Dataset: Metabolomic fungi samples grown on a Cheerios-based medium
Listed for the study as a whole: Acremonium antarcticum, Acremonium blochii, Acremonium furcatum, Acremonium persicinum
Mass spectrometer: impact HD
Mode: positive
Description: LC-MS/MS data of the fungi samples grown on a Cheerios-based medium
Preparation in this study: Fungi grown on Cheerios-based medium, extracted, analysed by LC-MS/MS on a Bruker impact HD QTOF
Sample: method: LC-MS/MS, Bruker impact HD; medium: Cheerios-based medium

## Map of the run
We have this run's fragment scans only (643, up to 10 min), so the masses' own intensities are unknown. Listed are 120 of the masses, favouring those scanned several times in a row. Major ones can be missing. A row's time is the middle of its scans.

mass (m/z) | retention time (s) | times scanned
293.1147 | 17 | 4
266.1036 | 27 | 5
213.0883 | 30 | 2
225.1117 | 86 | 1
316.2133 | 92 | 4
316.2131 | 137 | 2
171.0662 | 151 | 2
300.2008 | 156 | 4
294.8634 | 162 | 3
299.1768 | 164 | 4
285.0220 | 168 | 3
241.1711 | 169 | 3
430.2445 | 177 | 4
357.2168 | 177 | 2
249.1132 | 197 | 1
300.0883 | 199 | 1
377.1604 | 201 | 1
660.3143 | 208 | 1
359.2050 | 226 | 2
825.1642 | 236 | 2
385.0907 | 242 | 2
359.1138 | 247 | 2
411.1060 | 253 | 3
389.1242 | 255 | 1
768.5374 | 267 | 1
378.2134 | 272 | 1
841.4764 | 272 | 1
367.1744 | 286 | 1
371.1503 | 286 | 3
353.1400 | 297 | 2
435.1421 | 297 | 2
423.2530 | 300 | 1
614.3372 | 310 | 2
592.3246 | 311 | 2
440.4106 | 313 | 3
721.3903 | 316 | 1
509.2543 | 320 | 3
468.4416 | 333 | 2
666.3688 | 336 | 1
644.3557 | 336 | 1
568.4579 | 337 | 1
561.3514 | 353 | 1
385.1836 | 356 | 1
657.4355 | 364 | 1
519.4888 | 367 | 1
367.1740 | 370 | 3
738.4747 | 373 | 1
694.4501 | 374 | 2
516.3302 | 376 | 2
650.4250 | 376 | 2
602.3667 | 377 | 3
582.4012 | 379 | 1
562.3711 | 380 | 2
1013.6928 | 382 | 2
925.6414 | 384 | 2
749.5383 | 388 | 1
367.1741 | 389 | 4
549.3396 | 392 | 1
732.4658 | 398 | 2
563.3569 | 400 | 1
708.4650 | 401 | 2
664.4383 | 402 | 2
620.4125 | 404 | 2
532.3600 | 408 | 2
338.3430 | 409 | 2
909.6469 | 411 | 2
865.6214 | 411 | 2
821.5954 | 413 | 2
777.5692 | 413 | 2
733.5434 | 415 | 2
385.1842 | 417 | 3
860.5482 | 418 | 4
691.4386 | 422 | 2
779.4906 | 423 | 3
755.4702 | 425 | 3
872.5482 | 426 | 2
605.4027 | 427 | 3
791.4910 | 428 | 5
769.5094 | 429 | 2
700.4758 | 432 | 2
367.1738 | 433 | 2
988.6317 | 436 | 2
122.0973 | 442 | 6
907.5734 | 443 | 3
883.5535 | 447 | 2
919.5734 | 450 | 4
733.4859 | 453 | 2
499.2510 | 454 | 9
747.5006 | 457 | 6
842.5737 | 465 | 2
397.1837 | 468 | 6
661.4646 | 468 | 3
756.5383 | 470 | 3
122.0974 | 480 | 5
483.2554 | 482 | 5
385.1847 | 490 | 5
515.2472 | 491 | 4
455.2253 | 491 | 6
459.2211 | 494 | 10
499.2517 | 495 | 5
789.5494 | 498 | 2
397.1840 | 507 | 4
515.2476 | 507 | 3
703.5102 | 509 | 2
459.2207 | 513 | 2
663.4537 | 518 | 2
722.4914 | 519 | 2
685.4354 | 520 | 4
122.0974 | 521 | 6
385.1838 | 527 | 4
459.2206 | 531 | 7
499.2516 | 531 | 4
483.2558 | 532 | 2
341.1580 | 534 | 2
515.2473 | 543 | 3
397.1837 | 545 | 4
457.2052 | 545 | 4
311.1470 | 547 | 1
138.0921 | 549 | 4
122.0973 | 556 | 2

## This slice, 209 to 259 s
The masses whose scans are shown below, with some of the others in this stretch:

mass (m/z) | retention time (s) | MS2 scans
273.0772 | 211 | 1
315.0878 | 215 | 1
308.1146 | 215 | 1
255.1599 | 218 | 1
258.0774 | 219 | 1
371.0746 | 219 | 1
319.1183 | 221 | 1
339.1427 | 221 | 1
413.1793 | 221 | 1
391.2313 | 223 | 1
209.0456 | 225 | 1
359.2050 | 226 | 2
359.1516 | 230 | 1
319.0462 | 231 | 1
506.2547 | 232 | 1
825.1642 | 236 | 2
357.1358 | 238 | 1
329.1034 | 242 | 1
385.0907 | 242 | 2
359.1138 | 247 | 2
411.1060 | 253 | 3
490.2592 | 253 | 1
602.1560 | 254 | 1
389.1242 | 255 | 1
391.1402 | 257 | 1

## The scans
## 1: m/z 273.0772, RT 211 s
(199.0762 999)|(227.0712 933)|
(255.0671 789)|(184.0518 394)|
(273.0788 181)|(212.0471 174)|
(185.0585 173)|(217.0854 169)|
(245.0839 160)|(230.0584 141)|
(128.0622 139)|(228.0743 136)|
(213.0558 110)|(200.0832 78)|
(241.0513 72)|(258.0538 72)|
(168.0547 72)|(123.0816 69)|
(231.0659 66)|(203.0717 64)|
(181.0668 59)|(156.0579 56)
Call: The ion is C15H13O5+.
Fragment ions: 128.0622: C10H8+•; 181.0668: C13H9O+; 199.0762: C13H11O2+; 203.0717: C12H11O3+; 212.0471: C13H8O3+•; 213.0558: C13H9O3+; 227.0712: C14H11O3+; 230.0584: C13H10O4+•; 231.0659: C13H11O4+; 241.0513: C14H9O4+; 245.0839: C14H13O4+; 255.0671: C15H11O4+; 273.0788: C15H13O5+ precursor

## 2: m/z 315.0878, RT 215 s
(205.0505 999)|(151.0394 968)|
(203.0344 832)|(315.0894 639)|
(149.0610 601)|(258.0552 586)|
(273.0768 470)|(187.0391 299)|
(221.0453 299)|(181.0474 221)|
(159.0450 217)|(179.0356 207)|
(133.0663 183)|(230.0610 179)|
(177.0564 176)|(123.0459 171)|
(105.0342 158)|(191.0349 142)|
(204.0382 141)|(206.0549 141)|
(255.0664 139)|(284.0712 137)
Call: Likely formula C17H14O6 ([M+H]+, ion C17H15O6+).
Structure candidates for C17H14O6 [M+H]+, most likely first: Pisatin, COc1ccc2c(c1)OCC1(O)c3cc4c(cc3OC21)OCO4 0.08; CC(=O)c1ccc2c(c1O)C(c1ccc(O)c(O)c1)CC(=O)O2 (in silico) 0.06; none of these 0.86
Fragment ions: 105.0342: C7H5O+; 133.0663: C9H9O+; 149.0610: C9H9O2+; 151.0394: C8H7O3+; 159.0450: C10H7O2+; 177.0564: C10H9O3+; 179.0356: C9H7O4+; 191.0349: C10H7O4+; 203.0344: C11H7O4+; 205.0505: C11H9O4+; 221.0453: C11H9O5+; 255.0664: C15H11O4+; 258.0552: C14H10O5+•; 273.0768: C15H13O5+; 284.0712: C16H12O5+•; 315.0894: C17H15O6+ precursor

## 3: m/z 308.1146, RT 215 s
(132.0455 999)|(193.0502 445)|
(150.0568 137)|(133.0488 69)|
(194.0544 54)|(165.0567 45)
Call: Tentative composition C15H18NO6+.
Structure candidates for C15H17NO6 [M+H]+, most likely first: Ochraspergillic acid A, COC1=CC(=O)OC1(O)C(C)CNc1ccccc1C(=O)O 0.30; Ochraspergillic acid B, COC1=CC(=O)OC1(O)C(C)CNc1ccc(C(=O)O)cc1 0.08; none of these 0.62
Fragment ions: 132.0455: C8H6NO+; 150.0568: C8H8NO2+; 165.0567: C9H9O3+; 193.0502: C10H9O4+

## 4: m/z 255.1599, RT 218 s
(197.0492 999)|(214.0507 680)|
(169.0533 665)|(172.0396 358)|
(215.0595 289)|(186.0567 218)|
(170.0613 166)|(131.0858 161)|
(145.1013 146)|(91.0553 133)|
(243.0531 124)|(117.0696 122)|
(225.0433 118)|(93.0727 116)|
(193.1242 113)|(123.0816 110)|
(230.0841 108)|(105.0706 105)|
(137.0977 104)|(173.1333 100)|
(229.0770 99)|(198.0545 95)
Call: Tentative composition C14H23O4+. Much of the strong signal is not assigned to this ion.

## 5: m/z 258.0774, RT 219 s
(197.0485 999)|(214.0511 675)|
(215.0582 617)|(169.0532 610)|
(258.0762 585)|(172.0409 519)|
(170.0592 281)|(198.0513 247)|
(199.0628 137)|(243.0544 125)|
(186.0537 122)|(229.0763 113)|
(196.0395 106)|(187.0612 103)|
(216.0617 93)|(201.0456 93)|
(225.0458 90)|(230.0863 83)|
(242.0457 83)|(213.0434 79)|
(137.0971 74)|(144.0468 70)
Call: Likely formula C14H11NO4 ([M+H]+, ion C14H12NO4+).
Fragment ions: 169.0532: C11H7NO+•; 172.0409: C10H6NO2+; 197.0485: C12H7NO2+•; 214.0511: C12H8NO3+; 215.0582: C12H9NO3+•; 229.0763: C13H11NO3+•; 242.0457: C13H8NO4+; 243.0544: C13H9NO4+•; 258.0762: C14H12NO4+ precursor

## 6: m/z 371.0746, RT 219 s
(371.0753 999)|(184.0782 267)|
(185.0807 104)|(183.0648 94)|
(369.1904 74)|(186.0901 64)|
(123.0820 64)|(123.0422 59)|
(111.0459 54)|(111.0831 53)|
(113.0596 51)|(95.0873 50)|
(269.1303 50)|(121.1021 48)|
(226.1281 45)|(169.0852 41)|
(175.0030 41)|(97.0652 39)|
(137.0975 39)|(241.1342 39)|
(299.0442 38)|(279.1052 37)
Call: Fragments with one fitting formula: 137.0975 C9H13O+, 123.0820 C8H11O+, 121.1021 C9H13+. Formula: undetermined. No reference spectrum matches.

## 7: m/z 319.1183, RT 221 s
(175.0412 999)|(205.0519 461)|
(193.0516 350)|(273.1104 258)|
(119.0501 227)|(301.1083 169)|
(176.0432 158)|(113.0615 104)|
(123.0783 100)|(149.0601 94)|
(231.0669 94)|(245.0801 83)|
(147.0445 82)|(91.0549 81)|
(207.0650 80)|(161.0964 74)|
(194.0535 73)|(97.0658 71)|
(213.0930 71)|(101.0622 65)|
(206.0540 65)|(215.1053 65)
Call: Likely formula C17H18O6 ([M+H]+, ion C17H19O6+).
Structure candidates for C17H18O6 [M+H]+, most likely first: CC(=CCc1c(O)c2c(c(C)c1C=O)COC2=O)CCC(=O)O 0.10; none of these 0.90
Fragment ions: 91.0549: C7H7+; 97.0658: C6H9O+; 119.0501: C8H7O+; 147.0445: C9H7O2+; 149.0601: C9H9O2+; 161.0964: C11H13O+; 175.0412: C10H7O3+; 193.0516: C10H9O4+; 205.0519: C11H9O4+; 213.0930: C14H13O2+; 231.0669: C13H11O4+; 301.1083: C17H17O5+

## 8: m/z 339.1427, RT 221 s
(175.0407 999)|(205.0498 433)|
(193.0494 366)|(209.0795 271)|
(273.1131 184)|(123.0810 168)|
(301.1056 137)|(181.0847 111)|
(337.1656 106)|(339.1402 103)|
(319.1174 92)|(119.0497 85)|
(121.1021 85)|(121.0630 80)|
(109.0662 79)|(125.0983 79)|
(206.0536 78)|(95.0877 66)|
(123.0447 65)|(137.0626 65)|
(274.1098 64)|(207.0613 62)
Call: Fragments with one fitting formula: 121.1021 C9H13+, 109.0662 C7H9O+. Tentative formulas, best first: C15H24NaO7+ 0.22. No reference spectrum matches.

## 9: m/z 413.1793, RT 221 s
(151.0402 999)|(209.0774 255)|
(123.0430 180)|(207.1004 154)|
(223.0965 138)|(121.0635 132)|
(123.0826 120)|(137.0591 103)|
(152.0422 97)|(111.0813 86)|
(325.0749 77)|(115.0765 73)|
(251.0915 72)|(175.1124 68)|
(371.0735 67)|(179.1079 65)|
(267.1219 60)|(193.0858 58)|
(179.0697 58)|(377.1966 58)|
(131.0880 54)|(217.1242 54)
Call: Fragments with one fitting formula: 115.0765 C6H11O2+. Formula: undetermined. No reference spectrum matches.

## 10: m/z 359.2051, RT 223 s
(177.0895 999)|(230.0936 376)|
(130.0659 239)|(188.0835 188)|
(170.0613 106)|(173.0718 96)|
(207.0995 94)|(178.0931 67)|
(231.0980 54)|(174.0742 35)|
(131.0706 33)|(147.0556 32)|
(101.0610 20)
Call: Tentative composition C22H31O2S+. A better scan would help confirm this.

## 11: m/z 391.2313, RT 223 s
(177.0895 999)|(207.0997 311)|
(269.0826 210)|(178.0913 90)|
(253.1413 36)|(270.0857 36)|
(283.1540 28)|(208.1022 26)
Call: Hexa(methoxymethyl)melamine, COCN(COC)c1nc(N(COC)COC)nc(N(COC)COC)n1; C15H30N6O6, [M+H]+. No standard was run. Class: Organonitrogen compounds.
Structure candidates for C15H30N6O6 [M+H]+, most likely first: Hexa(methoxymethyl)melamine, COCN(COC)c1nc(N(COC)COC)nc(N(COC)COC)n1 0.90; none of these 0.10
Fragment ions: 177.0895: C7H9N6+

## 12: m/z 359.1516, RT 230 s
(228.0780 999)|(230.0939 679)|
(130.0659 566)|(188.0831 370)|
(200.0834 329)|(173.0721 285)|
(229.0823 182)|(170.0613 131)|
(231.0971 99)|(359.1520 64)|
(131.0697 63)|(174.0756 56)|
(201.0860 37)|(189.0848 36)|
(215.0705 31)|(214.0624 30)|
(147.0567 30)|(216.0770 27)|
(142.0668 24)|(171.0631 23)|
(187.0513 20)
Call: Likely formula C21H18N4O2 ([M+H]+, ion C21H19N4O2+). Class: Diazanaphthalenes.
Fragment ions: 130.0659: C9H8N+; 170.0613: C11H8NO+; 173.0721: C10H9N2O+; 188.0831: C10H10N3O+; 200.0834: C11H10N3O+; 228.0780: C12H10N3O2+; 230.0939: C12H12N3O2+; 359.1520: C21H19N4O2+ precursor

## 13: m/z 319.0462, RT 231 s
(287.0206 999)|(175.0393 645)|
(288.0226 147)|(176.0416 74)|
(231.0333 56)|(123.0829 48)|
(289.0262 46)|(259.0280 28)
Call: [M+H]+ of C15H10O8; best candidate, uncertain: Lateropyrone, COC(=O)c1oc(=O)c2c(O)c3c(=O)cc(C)oc3cc2c1O. Class: Benzopyrans.
Structure candidates for C15H10O8 [M+H]+, most likely first: Lateropyrone, COC(=O)c1oc(=O)c2c(O)c3c(=O)cc(C)oc3cc2c1O 0.60; COC(=O)c1c(C)c2c(=O)cc(O)c3c(O)oc(O)c(c1=O)c32 0.25; none of these 0.15
Fragment ions: 175.0393: C10H7O3+

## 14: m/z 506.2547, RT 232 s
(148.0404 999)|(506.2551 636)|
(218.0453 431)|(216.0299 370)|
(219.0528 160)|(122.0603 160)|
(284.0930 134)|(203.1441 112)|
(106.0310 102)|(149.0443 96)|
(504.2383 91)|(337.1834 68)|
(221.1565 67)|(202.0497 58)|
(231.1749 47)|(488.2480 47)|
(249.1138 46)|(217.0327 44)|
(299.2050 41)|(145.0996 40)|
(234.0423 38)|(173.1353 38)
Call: Likely formula C30H35NO6 ([M+H]+, ion C30H36NO6+).
Structure candidates for C30H35NO6 [M+H]+, most likely first: decaturin B, CC1=CCC2C34CCC(O)(OC3)C(C)(C)C4CCC2(C)C12Oc1cc(-c3cccnc3)oc(=O)c1C2O 0.11; none of these 0.89
Fragment ions: 122.0603: C7H8NO+; 148.0404: C8H6NO2+; 203.1441: C14H19O+; 216.0299: C11H6NO4+; 218.0453: C11H8NO4+; 219.0528: C11H9NO4+•; 221.1565: C14H21O2+; 231.1749: C16H23O+; 249.1138: C14H17O4+; 284.0930: C16H14NO4+; 337.1834: C22H25O3+; 488.2480: C30H34NO5+; 506.2551: C30H36NO6+ precursor

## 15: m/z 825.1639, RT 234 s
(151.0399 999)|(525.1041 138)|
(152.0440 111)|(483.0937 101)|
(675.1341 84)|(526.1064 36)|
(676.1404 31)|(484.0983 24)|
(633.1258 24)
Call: Likely formula C42H32O18 ([M+H]+, ion C42H33O18+).
Structure candidates for C42H32O18 [M+H]+, most likely first: Diazaphilonic acid, Cc1cc(O)cc(O)c1C(=O)OC1(C)C(=O)C=C2C=C(C3C4=C(CC(C(=O)O)C3C(=O)O)OC=C3C(=O)C(C)(OC(=O)c5c(C)cc(O)cc5O)C(=O)C=C34)OC=C2C1=O 0.43; Cc1cc(O)cc(O)c1C(=O)OC1(C)C(=O)C=C2C=C(C3C4=C(CC(C(=O)O)C3C(=O)O)OC=C3C(=O)C(C)(OC(=O)c5cc(O)cc(O)c5C)C(=O)C=C34)OC=C2C1=O 0.12; none of these 0.45
Fragment ions: 151.0399: C8H7O3+; 483.0937: C24H19O11+; 525.1041: C26H21O12+; 675.1341: C41H23O10+

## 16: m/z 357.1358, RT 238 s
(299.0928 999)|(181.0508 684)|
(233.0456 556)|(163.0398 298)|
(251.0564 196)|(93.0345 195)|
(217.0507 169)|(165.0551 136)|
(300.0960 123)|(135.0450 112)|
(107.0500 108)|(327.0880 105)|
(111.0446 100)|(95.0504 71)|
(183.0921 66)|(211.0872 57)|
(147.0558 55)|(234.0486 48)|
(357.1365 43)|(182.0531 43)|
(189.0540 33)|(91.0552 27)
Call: The ion is C21H17N4O2+. A better scan would help confirm this.

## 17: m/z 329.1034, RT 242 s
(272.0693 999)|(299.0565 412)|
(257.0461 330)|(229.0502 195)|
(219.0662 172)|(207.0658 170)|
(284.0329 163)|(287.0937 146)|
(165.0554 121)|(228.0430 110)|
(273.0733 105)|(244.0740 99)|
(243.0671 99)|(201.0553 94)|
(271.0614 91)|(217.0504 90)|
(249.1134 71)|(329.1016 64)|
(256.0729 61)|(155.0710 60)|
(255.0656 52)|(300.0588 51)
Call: Likely formula C18H16O6 ([M+H]+, ion C18H17O6+).
Structure candidates for C18H16O6 [M+H]+, most likely first: (3,6-dimethoxy-8-methyl-9-oxoxanthen-1-yl) acetate, COc1cc(C)c2c(=O)c3c(OC(C)=O)cc(OC)cc3oc2c1 0.06; (6,8-dimethoxy-4-methyl-9-oxoxanthen-3-yl) acetate, COc1cc(OC)c2c(=O)c3ccc(OC(C)=O)c(C)c3oc2c1 0.04; none of these 0.90
Fragment ions: 155.0710: C8H11O3+; 165.0554: C9H9O3+; 201.0553: C12H9O3+; 207.0658: C11H11O4+; 217.0504: C12H9O4+; 219.0662: C12H11O4+; 228.0430: C13H8O4+•; 229.0502: C13H9O4+; 243.0671: C14H11O4+; 255.0656: C15H11O4+; 257.0461: C14H9O5+; 271.0614: C15H11O5+; 272.0693: C15H12O5+•; 287.0937: C16H15O5+; 299.0565: C16H11O6+; 329.1016: C18H17O6+ precursor

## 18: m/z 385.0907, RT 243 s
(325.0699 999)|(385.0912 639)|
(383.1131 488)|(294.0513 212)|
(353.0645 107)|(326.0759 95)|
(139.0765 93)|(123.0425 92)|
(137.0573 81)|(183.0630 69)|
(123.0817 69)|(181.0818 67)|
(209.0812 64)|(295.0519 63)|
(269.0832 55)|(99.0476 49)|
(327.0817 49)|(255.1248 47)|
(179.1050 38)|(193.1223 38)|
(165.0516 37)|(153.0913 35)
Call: Likely methyl asterrate, COC(=O)c1cc(O)cc(OC)c1Oc1cc(C)cc(O)c1C(=O)OC (C18H18O8, [M+Na]+).
Structure candidates for C18H18O8 [M+Na]+, most likely first: methyl asterrate, COC(=O)c1cc(O)cc(OC)c1Oc1cc(C)cc(O)c1C(=O)OC 0.82; none of these 0.18
Fragment ions: 123.0817: C8H11O+; 139.0765: C8H11O2+; 183.0630: C7H12NaO4+; 269.0832: C16H13O4+; 294.0513: C15H11NaO5+•; 325.0699: C16H14NaO6+; 353.0645: C17H14NaO7+; 385.0912: C18H18NaO8+ precursor

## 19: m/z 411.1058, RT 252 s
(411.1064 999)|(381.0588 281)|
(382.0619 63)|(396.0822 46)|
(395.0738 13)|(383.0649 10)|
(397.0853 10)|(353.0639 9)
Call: Likely formula C20H20O8 ([M+Na]+, ion C20H20NaO8+). Class: Flavonoids.
Fragment ions: 381.0588: C18H14NaO8+; 396.0822: C19H17NaO8+•; 411.1064: C20H20NaO8+ precursor

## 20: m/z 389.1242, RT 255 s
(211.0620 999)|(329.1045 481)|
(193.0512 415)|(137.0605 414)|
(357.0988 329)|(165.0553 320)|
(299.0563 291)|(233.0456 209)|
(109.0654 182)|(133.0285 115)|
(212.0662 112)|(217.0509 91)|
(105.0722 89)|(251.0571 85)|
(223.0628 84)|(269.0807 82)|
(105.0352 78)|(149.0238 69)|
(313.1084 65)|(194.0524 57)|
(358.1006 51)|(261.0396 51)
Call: Comes out with scan 19, and together they fit one molecule, C20H20O8, as [M+Na]+ there and [M+H]+ here. Formula C20H20O8, ion [M+H]+. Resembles 3-O-methylfunicone (c1(=O)c(C(=O)c2c(OC)cc(OC)cc2C(=O)OC)coc(C=CC)c1OC) but not peak for peak; possibly an isomer. Compound class: Organic oxygen compounds > Organooxygen compounds.
Fragment ions: 105.0352: C7H5O+; 109.0654: C7H9O+; 133.0285: C8H5O2+; 165.0553: C9H9O3+; 193.0512: C10H9O4+; 211.0620: C10H11O5+; 217.0509: C12H9O4+; 233.0456: C12H9O5+; 251.0571: C12H11O6+; 299.0563: C16H11O6+; 313.1084: C18H17O5+; 329.1045: C18H17O6+; 357.0988: C19H17O7+

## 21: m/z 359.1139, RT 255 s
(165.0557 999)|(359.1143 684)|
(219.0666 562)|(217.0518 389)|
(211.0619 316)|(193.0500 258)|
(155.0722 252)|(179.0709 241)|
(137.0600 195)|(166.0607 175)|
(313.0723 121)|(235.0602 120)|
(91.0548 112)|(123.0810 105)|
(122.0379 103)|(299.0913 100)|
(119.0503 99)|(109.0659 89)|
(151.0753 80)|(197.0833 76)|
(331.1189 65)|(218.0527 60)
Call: Likely formula C19H18O7 ([M+H]+, ion C19H19O7+).
Structure candidates for C19H18O7 [M+H]+, most likely first: Methoxyvermistatin, CC=Cc1occ(C2OC(=O)c3cc(OC)cc(OC)c32)c(=O)c1OC 0.28; none of these 0.72
Fragment ions: 91.0548: C7H7+; 109.0659: C7H9O+; 119.0503: C8H7O+; 122.0379: C7H6O2+•; 123.0810: C8H11O+; 155.0722: C8H11O3+; 165.0557: C9H9O3+; 179.0709: C10H11O3+; 193.0500: C10H9O4+; 197.0833: C10H13O4+; 211.0619: C10H11O5+; 217.0518: C12H9O4+; 219.0666: C12H11O4+; 313.0723: C17H13O6+; 331.1189: C18H19O6+; 359.1143: C19H19O7+ precursor

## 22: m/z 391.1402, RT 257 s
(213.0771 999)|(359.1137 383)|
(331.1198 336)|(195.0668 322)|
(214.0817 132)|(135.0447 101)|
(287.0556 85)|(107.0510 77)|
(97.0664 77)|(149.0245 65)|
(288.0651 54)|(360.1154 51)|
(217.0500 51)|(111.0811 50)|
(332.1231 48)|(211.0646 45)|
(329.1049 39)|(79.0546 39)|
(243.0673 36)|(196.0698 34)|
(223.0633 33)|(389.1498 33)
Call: Likely formula C20H22O8 ([M+H]+, ion C20H23O8+).
Fragment ions: 97.0664: C6H9O+; 111.0811: C7H11O+; 135.0447: C8H7O2+; 149.0245: C8H5O3+; 195.0668: C10H11O4+; 213.0771: C10H13O5+; 217.0500: C12H9O4+; 287.0556: C15H11O6+; 331.1198: C18H19O6+; 359.1137: C19H19O7+

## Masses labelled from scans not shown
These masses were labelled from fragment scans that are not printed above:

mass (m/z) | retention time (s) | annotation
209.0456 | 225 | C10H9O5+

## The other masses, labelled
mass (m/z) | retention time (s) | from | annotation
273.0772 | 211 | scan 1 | C15H13O5+
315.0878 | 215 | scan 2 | probably C17H14O6 [M+H]+
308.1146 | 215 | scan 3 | tentatively C15H18NO6+
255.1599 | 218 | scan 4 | tentatively C14H23O4+ (the spectrum may be mixed)
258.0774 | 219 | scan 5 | probably C14H11NO4 [M+H]+
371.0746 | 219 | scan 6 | not assigned
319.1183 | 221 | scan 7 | probably C17H18O6 [M+H]+
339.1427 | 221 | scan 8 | not assigned
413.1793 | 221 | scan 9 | not assigned
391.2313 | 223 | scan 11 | Hexa(methoxymethyl)melamine, C15H30N6O6 [M+H]+, usually a lab contaminant
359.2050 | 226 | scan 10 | tentatively C22H31O2S+
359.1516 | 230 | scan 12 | probably C21H18N4O2 [M+H]+
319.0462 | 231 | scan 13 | tentatively Lateropyrone, C15H10O8 [M+H]+
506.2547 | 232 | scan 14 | probably C30H35NO6 [M+H]+
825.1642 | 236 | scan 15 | probably C42H32O18 [M+H]+
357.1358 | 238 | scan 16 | probably C21H17N4O2+
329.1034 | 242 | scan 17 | probably C18H16O6 [M+H]+
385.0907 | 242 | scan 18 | likely methyl asterrate, C18H18O8 [M+Na]+
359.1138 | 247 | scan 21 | probably C19H18O7 [M+H]+
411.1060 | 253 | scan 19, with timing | probably [M+Na]+ of the molecule that gives 389.1242 (tentatively 3-O-methylfunicone or an isomer)
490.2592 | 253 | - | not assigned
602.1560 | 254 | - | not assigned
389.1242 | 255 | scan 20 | tentatively 3-O-methylfunicone or an isomer, C20H20O8 [M+H]+
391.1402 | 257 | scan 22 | probably C20H22O8 [M+H]+

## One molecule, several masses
- At 255 s, 2 masses probably come from one molecule, tentatively 3-O-methylfunicone or an isomer (C20H20O8): 389.1242 [M+H]+ and 411.1060 [M+Na]+.